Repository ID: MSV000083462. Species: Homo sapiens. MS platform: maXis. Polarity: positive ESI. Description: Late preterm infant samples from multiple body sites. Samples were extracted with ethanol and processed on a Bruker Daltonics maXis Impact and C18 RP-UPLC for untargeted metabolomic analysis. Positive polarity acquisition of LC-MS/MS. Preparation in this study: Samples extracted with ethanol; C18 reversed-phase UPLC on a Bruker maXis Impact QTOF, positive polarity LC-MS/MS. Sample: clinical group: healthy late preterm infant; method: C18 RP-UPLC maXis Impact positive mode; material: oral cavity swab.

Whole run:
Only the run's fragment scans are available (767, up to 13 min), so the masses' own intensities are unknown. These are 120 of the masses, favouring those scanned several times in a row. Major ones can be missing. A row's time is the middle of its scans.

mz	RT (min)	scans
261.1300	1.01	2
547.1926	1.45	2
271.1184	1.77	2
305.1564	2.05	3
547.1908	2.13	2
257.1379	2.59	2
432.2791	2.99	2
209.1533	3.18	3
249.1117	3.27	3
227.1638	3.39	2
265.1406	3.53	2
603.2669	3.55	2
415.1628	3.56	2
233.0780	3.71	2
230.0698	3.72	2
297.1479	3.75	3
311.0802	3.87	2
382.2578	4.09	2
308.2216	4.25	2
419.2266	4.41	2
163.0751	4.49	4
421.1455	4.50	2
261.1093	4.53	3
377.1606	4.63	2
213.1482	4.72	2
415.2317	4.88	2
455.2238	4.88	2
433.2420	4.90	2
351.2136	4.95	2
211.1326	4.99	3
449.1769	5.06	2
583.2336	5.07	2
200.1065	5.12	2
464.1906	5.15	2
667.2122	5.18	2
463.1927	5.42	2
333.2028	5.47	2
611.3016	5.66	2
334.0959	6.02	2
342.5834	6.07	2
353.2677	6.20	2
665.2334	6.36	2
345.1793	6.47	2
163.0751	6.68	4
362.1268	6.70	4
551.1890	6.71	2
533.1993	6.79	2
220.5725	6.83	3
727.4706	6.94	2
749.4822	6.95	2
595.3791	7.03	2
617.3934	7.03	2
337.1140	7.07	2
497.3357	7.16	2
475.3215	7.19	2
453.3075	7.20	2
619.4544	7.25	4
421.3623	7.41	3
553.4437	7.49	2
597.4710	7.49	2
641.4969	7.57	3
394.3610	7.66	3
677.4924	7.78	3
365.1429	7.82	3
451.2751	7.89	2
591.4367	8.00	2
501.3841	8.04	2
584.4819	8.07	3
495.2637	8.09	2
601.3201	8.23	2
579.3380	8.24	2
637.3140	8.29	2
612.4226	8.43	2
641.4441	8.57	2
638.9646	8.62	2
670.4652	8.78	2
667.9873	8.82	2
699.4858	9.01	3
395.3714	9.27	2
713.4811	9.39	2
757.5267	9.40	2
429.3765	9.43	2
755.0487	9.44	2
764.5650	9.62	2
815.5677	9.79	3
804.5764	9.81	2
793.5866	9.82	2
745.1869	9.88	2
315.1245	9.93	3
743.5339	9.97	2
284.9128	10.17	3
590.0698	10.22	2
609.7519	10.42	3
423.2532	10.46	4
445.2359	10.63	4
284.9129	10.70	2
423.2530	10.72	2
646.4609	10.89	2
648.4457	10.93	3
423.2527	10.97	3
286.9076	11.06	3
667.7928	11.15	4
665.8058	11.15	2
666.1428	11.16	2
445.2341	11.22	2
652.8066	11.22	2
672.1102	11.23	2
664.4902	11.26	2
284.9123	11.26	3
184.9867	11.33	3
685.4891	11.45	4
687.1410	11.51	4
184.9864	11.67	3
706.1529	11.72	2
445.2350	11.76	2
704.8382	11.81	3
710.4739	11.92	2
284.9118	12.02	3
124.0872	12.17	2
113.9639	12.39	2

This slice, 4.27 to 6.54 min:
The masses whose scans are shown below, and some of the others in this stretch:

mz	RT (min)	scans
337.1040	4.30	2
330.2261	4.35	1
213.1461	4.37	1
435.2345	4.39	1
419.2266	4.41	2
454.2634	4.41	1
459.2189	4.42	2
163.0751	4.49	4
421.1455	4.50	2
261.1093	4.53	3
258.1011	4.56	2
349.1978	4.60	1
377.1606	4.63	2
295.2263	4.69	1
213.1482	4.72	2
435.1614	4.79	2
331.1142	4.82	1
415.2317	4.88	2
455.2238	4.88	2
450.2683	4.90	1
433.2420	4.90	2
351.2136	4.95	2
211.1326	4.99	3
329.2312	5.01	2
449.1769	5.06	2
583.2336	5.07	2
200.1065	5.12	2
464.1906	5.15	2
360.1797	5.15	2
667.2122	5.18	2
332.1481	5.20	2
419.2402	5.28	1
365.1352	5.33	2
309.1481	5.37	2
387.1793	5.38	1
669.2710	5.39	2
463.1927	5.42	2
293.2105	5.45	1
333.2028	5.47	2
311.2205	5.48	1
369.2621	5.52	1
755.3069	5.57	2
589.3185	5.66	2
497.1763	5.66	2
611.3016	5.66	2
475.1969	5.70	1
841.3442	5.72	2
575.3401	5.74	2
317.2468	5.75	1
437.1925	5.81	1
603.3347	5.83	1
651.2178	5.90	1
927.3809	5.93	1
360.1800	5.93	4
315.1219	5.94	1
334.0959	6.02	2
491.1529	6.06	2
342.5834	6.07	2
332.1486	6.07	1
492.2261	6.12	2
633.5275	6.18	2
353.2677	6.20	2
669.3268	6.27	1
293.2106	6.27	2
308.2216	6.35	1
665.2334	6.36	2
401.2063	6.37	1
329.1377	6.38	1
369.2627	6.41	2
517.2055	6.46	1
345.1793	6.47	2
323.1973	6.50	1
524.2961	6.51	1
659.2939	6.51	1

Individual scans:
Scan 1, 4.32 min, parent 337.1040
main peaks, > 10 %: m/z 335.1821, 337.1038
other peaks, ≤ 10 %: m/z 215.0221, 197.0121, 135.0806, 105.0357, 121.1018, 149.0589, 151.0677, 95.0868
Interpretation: Composition C18H18NaO5+; not identified further. A better scan would help confirm this. Much of the strong signal is not assigned to this ion.

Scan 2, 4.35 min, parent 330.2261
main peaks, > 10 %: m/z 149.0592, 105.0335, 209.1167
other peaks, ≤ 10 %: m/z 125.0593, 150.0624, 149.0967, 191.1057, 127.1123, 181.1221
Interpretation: Ion C17H32NO5+, likely [M+NH4]+ of C17H28O5; structure open. A better scan would help confirm this.
Annotated peaks:
  105.0335 = C7H5O+
  125.0593 = C7H9O2+
  149.0592 = C9H9O2+

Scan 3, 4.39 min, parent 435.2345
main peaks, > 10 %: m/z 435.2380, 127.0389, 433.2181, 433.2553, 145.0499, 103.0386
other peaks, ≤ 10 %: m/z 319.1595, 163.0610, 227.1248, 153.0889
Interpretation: No confident formula. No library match.

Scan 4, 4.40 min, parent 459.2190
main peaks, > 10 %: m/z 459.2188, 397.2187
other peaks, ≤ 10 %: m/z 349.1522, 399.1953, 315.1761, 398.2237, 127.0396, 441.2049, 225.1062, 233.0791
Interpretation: Ion C20H36NaO10+, likely [M+Na]+ of C20H36O10; structure open. This ion alone may not settle the call.
Annotated peaks:
  127.0396 = C6H7O3+
  349.1522 = C15H25O9+
  397.2187 = C19H34NaO7+
  399.1953 = C18H32NaO8+
  441.2049 = C20H34NaO9+
  459.2188 = C20H36NaO10+ (precursor)

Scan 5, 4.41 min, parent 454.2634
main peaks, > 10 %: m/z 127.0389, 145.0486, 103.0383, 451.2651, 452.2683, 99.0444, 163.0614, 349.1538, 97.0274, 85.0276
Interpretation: Elutes with scan 4, and together they fit one molecule, C20H36O10, as [M+Na]+ there and [M+NH4]+ here. That would make the ion C20H40NO10+.
Ranked candidates for C20H36O10 [M+NH4]+:
  CCCCCC(CC)OC1OC(COC(=O)CC(C)(O)CC(=O)O)C(O)C(O)C1O, p=0.16
  CCCCCCCCOC1OC(COC(=O)CC(C)(O)CC(=O)O)C(O)C(O)C1O (in silico), p=0.03
  something else, p=0.81
Annotated peaks:
  85.0276 = C4H5O2+
  97.0274 = C5H5O2+
  99.0444 = C5H7O2+
  103.0383 = C4H7O3+
  127.0389 = C6H7O3+
  145.0486 = C6H9O4+
  163.0614 = C6H11O5+

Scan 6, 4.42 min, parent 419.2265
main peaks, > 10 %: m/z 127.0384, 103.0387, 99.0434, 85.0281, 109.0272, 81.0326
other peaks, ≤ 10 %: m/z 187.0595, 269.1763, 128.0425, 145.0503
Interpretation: Best ion formula, uncertain: C20H35O9+.
Ranked candidates for C20H36O10 [M+H-H2O]+:
  CCCCCC(CC)OC1OC(COC(=O)CC(C)(O)CC(=O)O)C(O)C(O)C1O, p=0.24
  something else, p=0.76
Annotated peaks:
  81.0326 = C5H5O+
  85.0281 = C4H5O2+
  99.0434 = C5H7O2+
  103.0387 = C4H7O3+
  109.0272 = C6H5O2+
  127.0384 = C6H7O3+
  145.0503 = C6H9O4+
  187.0595 = C8H11O5+
  269.1763 = C15H25O4+

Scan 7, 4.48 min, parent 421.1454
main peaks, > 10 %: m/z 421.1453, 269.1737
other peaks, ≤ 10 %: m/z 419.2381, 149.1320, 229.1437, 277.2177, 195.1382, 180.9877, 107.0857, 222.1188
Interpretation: Best ion formula, uncertain: C19H26NaO9+. A better scan would help confirm this.
Annotated peaks:
  107.0857 = C8H11+
  149.1320 = C11H17+
  195.1382 = C12H19O2+
  229.1437 = C12H21O4+
  421.1453 = C19H26NaO9+ (precursor)

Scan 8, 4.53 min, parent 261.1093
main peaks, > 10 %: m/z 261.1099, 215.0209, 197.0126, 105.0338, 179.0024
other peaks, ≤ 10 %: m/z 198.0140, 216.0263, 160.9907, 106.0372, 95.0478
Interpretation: Best ion formula, uncertain: C13H18NaO4+. This ion alone may not settle the call.

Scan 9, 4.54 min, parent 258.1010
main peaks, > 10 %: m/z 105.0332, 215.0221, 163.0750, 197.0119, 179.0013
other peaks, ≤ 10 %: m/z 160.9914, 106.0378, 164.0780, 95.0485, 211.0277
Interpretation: Likely calcium adduct ion: CaC10H20NO4+.

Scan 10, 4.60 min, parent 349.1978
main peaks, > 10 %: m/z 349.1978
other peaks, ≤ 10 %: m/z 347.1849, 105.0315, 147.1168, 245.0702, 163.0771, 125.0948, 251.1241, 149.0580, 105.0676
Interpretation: Best ion formula, uncertain: C20H29O5+. A better scan would help confirm this.

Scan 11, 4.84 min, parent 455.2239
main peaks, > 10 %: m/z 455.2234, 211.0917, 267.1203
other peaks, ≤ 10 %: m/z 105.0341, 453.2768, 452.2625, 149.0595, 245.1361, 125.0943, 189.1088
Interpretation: Best ion formula, uncertain: C21H36NaO9+.
Annotated peaks:
  105.0341 = C7H5O+
  149.0595 = C9H9O2+
  211.0917 = C9H16NaO4+
  455.2234 = C21H36NaO9+ (precursor)

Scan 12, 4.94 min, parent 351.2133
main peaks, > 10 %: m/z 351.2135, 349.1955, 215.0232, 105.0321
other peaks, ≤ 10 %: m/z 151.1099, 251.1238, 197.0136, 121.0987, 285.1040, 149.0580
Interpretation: Composition C20H31O5+; not identified further. A better scan would help confirm this.

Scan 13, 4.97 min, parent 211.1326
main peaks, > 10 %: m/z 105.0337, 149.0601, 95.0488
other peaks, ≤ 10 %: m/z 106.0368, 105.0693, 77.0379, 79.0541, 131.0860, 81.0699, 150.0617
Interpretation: Ion C12H19O3+, likely [M+H]+ of C12H18O3; structure open.
Annotated peaks:
  77.0379 = C6H5+
  79.0541 = C6H7+
  81.0699 = C6H9+
  95.0488 = C6H7O+
  105.0337 = C7H5O+
  105.0693 = C8H9+
  131.0860 = C10H11+
  149.0601 = C9H9O2+

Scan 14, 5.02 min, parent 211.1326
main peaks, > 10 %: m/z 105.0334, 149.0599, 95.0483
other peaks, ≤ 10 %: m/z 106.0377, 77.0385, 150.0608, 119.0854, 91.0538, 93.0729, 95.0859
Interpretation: Ion C12H19O3+, likely [M+H]+ of C12H18O3; structure open.
Annotated peaks:
  77.0385 = C6H5+
  91.0538 = C7H7+
  95.0483 = C6H7O+
  105.0334 = C7H5O+
  119.0854 = C9H11+
  149.0599 = C9H9O2+

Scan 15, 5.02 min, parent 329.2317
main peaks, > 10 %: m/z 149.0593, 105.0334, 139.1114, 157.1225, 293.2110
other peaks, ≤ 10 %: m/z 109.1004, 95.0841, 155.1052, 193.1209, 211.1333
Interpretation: Tentatively the lipid FA 18:2;O3 (C18H32O5, [M+H]+).
Annotated peaks:
  95.0841 = C7H11+
  105.0334 = C7H5O+
  109.1004 = C8H13+
  139.1114 = C9H15O+
  149.0593 = C9H9O2+
  155.1052 = C9H15O2+
  157.1225 = C9H17O2+
  211.1333 = C12H19O3+
  293.2110 = C18H29O3+

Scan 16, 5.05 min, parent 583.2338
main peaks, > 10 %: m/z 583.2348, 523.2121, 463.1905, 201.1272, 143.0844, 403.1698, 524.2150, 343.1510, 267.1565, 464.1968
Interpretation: Best ion formula, uncertain: C26H40NaO13+.
Annotated peaks:
  201.1272 = C14H17O+
  343.1510 = C18H24NaO5+
  403.1698 = C20H28NaO7+
  523.2121 = C24H36NaO11+
  583.2348 = C26H40NaO13+ (precursor)

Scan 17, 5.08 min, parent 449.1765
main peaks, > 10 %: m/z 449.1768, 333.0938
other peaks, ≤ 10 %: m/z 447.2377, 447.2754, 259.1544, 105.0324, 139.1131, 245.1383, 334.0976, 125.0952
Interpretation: Best ion formula, uncertain: C21H30NaO9+. A better scan would help confirm this.
Annotated peaks:
  139.1131 = C9H15O+
  245.1383 = C12H21O5+
  259.1544 = C13H23O5+
  333.0938 = C15H18NaO7+
  449.1768 = C21H30NaO9+ (precursor)

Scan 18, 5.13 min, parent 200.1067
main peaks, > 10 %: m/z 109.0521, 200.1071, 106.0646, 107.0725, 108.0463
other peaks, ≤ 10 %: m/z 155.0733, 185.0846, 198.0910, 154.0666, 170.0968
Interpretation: Tentatively 3-(4-methylanilino)phenol, Cc1ccc(Nc2cccc(O)c2)cc1 or a related isomer (C13H13NO, [M+H]+). Likely class: Benzene and substituted derivatives.
Annotated peaks:
  106.0646 = C7H8N+
  154.0666 = C11H8N+
  170.0968 = C12H12N+
  200.1071 = C13H14NO+ (precursor)

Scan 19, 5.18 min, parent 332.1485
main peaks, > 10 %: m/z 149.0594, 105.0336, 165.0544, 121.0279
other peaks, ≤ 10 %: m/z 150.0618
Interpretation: Likely Diethylene glycol dibenzoate, O=C(OCCOCCOC(=O)c1ccccc1)c1ccccc1 (C18H18O5, [M+NH4]+). Likely class: Benzene and substituted derivatives. A better scan would help confirm this.
Ranked candidates for C18H18O5 [M+NH4]+:
  Diethylene glycol dibenzoate, O=C(OCCOCCOC(=O)c1ccccc1)c1ccccc1, p=0.85
  something else, p=0.15
Annotated peaks:
  105.0336 = C7H5O+ benzoyl
  121.0279 = C7H5O2+ (*OC(=O)c1ccccc1)
  149.0594 = C9H9O2+ (*CCOC(=O)c1ccccc1)
  165.0544 = C9H9O3+ (*OCCOC(=O)c1ccccc1)

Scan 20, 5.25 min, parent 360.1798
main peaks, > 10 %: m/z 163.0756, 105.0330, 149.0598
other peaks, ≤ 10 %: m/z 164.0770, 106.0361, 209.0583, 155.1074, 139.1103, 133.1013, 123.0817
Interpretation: [M+NH4]+ of C20H22O5; best candidate, uncertain: Di(propylene glycol) dibenzoate, CC(COCC(C)OC(=O)c1ccccc1)OC(=O)c1ccccc1.
Ranked candidates for C20H22O5 [M+NH4]+:
  Di(propylene glycol) dibenzoate, CC(COCC(C)OC(=O)c1ccccc1)OC(=O)c1ccccc1, p=0.62
  2-(2-benzoyloxypropoxy)propyl benzoate, CC(COC(=O)c1ccccc1)OCC(C)OC(=O)c1ccccc1, p=0.14
  2-(1-benzoyloxypropan-2-yloxy)propyl benzoate, CC(COC(=O)c1ccccc1)OC(C)COC(=O)c1ccccc1, p=0.06
  3-(3-benzoyloxypropoxy)propyl benzoate, O=C(OCCCOCCCOC(=O)c1ccccc1)c1ccccc1, p=0.04
  something else, p=0.14
Annotated peaks:
  105.0330 = C7H5O+
  149.0598 = C9H9O2+
  155.1074 = C9H15O2+
  163.0756 = C10H11O2+

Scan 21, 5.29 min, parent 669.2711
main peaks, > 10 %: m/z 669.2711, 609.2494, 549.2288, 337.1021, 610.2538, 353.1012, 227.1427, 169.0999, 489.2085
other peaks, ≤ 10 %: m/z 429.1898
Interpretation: Best ion formula, uncertain: C30H46NaO15+.
Annotated peaks:
  429.1898 = C22H30NaO7+
  489.2085 = C24H34NaO9+
  609.2494 = C28H42NaO13+
  669.2711 = C30H46NaO15+ (precursor)

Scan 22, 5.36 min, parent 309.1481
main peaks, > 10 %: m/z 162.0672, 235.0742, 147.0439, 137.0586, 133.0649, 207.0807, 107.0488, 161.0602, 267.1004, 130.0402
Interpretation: Best ion formula, uncertain: C20H21O3+.
Annotated peaks:
  107.0488 = C7H7O+
  133.0649 = C9H9O+
  137.0586 = C8H9O2+
  147.0439 = C9H7O2+
  161.0602 = C10H9O2+
  207.0807 = C15H11O+
  235.0742 = C16H11O2+
  267.1004 = C17H15O3+

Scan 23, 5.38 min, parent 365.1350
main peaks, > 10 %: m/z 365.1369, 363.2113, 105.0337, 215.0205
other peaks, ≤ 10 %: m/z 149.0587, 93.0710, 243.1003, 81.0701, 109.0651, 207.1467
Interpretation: Best ion formula, uncertain: C20H22NaO5+. A better scan would help confirm this.
Annotated peaks:
  81.0701 = C6H9+
  93.0710 = C7H9+
  105.0337 = C7H5O+
  109.0651 = C7H9O+
  365.1369 = C20H22NaO5+ (precursor)

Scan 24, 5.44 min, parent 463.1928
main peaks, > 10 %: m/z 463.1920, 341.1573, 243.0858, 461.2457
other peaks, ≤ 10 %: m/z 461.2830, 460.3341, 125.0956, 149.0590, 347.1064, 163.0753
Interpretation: Best ion formula, uncertain: C22H32NaO9+. A better scan would help confirm this.
Annotated peaks:
  125.0956 = C8H13O+
  149.0590 = C9H9O2+
  163.0753 = C10H11O2+
  347.1064 = C16H20NaO7+
  463.1920 = C22H32NaO9+ (precursor)

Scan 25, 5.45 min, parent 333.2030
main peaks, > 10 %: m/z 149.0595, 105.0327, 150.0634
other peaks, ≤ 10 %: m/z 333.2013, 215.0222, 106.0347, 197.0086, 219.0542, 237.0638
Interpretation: Best ion formula, uncertain: C20H29O4+. A better scan would help confirm this.
Annotated peaks:
  105.0327 = C7H5O+
  149.0595 = C9H9O2+
  333.2013 = C20H29O4+ (precursor)

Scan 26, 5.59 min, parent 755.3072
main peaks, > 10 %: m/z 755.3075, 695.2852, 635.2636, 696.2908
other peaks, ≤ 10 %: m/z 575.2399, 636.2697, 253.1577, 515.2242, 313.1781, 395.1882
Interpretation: Best ion formula, uncertain: C34H52NaO17+.
Annotated peaks:
  575.2399 = C28H40NaO11+
  695.2852 = C32H48NaO15+
  755.3075 = C34H52NaO17+ (precursor)

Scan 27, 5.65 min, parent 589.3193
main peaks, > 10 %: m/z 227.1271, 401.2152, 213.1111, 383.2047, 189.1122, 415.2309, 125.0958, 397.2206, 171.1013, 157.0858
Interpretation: Best ion formula, uncertain: C29H49O12+.
Annotated peaks:
  125.0958 = C8H13O+
  157.0858 = C8H13O3+
  171.1013 = C9H15O3+
  189.1122 = C9H17O4+
  213.1111 = C11H17O4+
  227.1271 = C12H19O4+
  383.2047 = C20H31O7+
  397.2206 = C21H33O7+
  401.2152 = C20H33O8+
  415.2309 = C21H35O8+

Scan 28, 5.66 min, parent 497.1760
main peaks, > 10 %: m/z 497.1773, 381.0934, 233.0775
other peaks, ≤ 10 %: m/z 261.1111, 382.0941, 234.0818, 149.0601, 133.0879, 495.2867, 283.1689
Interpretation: Ion C25H30NaO9+, likely [M+Na]+ of C25H30O9; structure open.
Annotated peaks:
  149.0601 = C9H9O2+
  381.0934 = C19H18NaO7+
  497.1773 = C25H30NaO9+ (precursor)

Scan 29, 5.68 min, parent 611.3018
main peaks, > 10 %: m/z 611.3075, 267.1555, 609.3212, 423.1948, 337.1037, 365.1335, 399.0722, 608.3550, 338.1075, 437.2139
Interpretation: Best ion formula, uncertain: C29H48NaO12+.
Annotated peaks:
  423.1948 = C20H32NaO8+
  611.3075 = C29H48NaO12+ (precursor)

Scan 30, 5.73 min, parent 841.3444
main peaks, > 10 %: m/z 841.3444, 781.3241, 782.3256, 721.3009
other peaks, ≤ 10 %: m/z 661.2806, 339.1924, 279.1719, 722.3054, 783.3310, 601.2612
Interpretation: Neutral losses: C2H4O2 to 781.3241, C6H12O6 to 661.2806. No confident formula. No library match.

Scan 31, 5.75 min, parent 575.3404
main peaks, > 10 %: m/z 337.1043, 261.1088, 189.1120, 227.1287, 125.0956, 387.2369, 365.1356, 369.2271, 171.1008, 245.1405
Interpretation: Best ion formula, uncertain: C29H51O11+.
Annotated peaks:
  125.0956 = C8H13O+
  171.1008 = C9H15O3+
  189.1120 = C9H17O4+
  227.1287 = C12H19O4+
  245.1405 = C12H21O5+
  261.1088 = C15H17O4+
  369.2271 = C20H33O6+
  387.2369 = C20H35O7+

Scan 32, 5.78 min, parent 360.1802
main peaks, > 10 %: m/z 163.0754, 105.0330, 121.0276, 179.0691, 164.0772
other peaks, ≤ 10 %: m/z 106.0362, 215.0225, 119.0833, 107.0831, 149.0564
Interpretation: [M+NH4]+ of C20H22O5; best candidate, uncertain: Di(propylene glycol) dibenzoate, CC(COCC(C)OC(=O)c1ccccc1)OC(=O)c1ccccc1. Likely class: Benzene and substituted derivatives.
Ranked candidates for C20H22O5 [M+NH4]+:
  Di(propylene glycol) dibenzoate, CC(COCC(C)OC(=O)c1ccccc1)OC(=O)c1ccccc1, p=0.61
  2-(2-benzoyloxypropoxy)propyl benzoate, CC(COC(=O)c1ccccc1)OCC(C)OC(=O)c1ccccc1, p=0.14
  2-(1-benzoyloxypropan-2-yloxy)propyl benzoate, CC(COC(=O)c1ccccc1)OC(C)COC(=O)c1ccccc1, p=0.06
  3-(3-benzoyloxypropoxy)propyl benzoate, O=C(OCCCOCCCOC(=O)c1ccccc1)c1ccccc1, p=0.04
  something else, p=0.15
Annotated peaks:
  105.0330 = C7H5O+
  119.0833 = C9H11+
  121.0276 = C7H5O2+
  163.0754 = C10H11O2+
  179.0691 = C10H11O3+

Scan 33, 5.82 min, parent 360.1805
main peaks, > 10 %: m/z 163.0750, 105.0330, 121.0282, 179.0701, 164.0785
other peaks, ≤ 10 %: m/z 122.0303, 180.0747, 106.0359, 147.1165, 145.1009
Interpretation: [M+NH4]+ of C20H22O5; best candidate, uncertain: Di(propylene glycol) dibenzoate, CC(COCC(C)OC(=O)c1ccccc1)OC(=O)c1ccccc1.
Ranked candidates for C20H22O5 [M+NH4]+:
  Di(propylene glycol) dibenzoate, CC(COCC(C)OC(=O)c1ccccc1)OC(=O)c1ccccc1, p=0.59
  2-(2-benzoyloxypropoxy)propyl benzoate, CC(COC(=O)c1ccccc1)OCC(C)OC(=O)c1ccccc1, p=0.14
  2-(1-benzoyloxypropan-2-yloxy)propyl benzoate, CC(COC(=O)c1ccccc1)OC(C)COC(=O)c1ccccc1, p=0.06
  3-(3-benzoyloxypropoxy)propyl benzoate, O=C(OCCCOCCCOC(=O)c1ccccc1)c1ccccc1, p=0.04
  something else, p=0.17
Annotated peaks:
  105.0330 = C7H5O+
  121.0282 = C7H5O2+
  145.1009 = C11H13+
  147.1165 = C11H15+
  163.0750 = C10H11O2+
  179.0701 = C10H11O3+

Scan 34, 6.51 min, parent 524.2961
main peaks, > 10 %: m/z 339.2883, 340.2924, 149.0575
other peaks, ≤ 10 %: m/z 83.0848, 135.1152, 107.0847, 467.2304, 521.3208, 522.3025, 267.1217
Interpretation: Composition C24H47NO9P+; not identified further. Likely class: Glycerophospholipids.
Annotated peaks:
  83.0848 = C6H11+
  107.0847 = C8H11+
  135.1152 = C10H15+
  149.0575 = C9H9O2+
  267.1217 = C14H19O5+
  339.2883 = C21H39O3+

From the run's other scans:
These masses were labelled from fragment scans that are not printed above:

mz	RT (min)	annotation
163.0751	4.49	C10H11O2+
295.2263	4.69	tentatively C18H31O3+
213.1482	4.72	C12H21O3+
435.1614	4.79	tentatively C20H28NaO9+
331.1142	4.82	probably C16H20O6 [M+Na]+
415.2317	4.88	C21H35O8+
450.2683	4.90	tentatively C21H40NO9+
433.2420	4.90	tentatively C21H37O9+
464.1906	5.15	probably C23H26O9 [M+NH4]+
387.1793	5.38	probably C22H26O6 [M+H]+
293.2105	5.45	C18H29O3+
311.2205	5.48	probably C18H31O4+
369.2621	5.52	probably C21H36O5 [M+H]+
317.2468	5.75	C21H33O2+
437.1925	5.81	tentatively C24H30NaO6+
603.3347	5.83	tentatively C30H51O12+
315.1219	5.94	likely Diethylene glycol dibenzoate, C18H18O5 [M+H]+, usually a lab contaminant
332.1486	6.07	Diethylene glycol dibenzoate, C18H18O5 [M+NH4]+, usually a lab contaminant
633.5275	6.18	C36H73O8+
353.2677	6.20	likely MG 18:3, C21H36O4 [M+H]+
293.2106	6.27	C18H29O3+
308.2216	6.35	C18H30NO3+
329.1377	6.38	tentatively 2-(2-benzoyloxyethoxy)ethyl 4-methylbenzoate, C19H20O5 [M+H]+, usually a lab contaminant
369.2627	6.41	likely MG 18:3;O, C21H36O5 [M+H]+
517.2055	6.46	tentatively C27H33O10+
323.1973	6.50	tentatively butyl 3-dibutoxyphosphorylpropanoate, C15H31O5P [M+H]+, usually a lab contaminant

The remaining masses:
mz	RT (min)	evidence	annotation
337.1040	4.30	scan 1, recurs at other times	probably C18H18NaO5+ (the spectrum may be mixed) (perhaps background, or a peak's tail)
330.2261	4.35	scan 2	probably C17H28O5 [M+NH4]+
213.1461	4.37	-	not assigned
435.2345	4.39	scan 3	not assigned
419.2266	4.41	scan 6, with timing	probably [M+H-H2O]+ of the molecule that gives 454.2634 (C20H36O10)
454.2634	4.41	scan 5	probably C20H36O10 [M+NH4]+
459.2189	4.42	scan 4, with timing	probably [M+Na]+ of the molecule that gives 454.2634 (C20H36O10)
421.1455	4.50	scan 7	tentatively C19H26NaO9+
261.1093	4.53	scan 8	tentatively C13H18NaO4+
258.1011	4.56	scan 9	probably a calcium adduct ion
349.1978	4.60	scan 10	tentatively C20H29O5+
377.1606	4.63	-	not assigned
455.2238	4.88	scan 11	tentatively C21H36NaO9+
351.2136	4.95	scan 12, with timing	probably C20H31O5+, though it may just be [M+Na]+ of the molecule that gives 329.2312 (tentatively FA 18:2;O3)
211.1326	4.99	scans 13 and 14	probably C12H18O3 [M+H]+
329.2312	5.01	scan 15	tentatively FA 18:2;O3, C18H32O5 [M+H]+
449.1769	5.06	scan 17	tentatively C21H30NaO9+
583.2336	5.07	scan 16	tentatively C26H40NaO13+
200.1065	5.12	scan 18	tentatively 3-(4-methylanilino)phenol or an isomer, C13H13NO [M+H]+
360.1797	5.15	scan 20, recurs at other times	tentatively Di(propylene glycol) dibenzoate, C20H22O5 [M+NH4]+, usually a lab contaminant (perhaps background, or a peak's tail)
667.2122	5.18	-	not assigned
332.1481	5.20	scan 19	likely Diethylene glycol dibenzoate, C18H18O5 [M+NH4]+, usually a lab contaminant
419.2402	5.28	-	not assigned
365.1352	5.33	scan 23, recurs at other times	tentatively C20H22NaO5+ (perhaps background, or a peak's tail)
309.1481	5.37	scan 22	tentatively C20H21O3+
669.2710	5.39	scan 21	tentatively C30H46NaO15+
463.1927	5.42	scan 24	tentatively C22H32NaO9+
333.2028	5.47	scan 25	tentatively C20H29O4+
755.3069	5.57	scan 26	tentatively C34H52NaO17+
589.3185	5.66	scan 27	tentatively C29H49O12+
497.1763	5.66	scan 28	probably C25H30O9 [M+Na]+
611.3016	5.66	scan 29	tentatively C29H48NaO12+
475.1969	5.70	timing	probably [M+H]+ of the molecule that gives 497.1763 (C25H30O9)
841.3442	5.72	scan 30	not assigned
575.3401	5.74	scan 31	tentatively C29H51O11+
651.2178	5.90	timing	probably [2M+Na]+ of the molecule that gives 315.1219 (likely Diethylene glycol dibenzoate), usually a lab contaminant
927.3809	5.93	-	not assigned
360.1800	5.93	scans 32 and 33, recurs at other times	tentatively Di(propylene glycol) dibenzoate, C20H22O5 [M+NH4]+, usually a lab contaminant (perhaps background, or a peak's tail)
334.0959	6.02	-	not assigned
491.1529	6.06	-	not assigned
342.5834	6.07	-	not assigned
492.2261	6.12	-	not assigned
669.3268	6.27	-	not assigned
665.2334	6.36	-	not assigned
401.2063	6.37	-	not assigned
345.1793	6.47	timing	probably [M+Na]+ of the molecule that gives 323.1973 (tentatively butyl 3-dibutoxyphosphorylpropanoate), usually a lab contaminant
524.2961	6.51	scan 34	C24H47NO9P+
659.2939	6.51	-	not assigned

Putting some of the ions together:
- At 4.41 min, 3 masses probably come from one molecule, C20H36O10: 454.2634 [M+NH4]+, 459.2189 [M+Na]+ and 419.2266 [M+H-H2O]+.
- At 5.66 min, 2 masses probably come from one molecule, C25H30O9: 497.1763 [M+Na]+ and 475.1969 [M+H]+.
- At 5.94 min, 2 masses probably come from one molecule, likely Diethylene glycol dibenzoate (C18H18O5), usually a lab contaminant: 315.1219 [M+H]+ and 651.2178 [2M+Na]+.
- At 6.50 min, 2 masses probably come from one molecule, tentatively butyl 3-dibutoxyphosphorylpropanoate (C15H31O5P), usually a lab contaminant: 323.1973 [M+H]+ and 345.1793 [M+Na]+.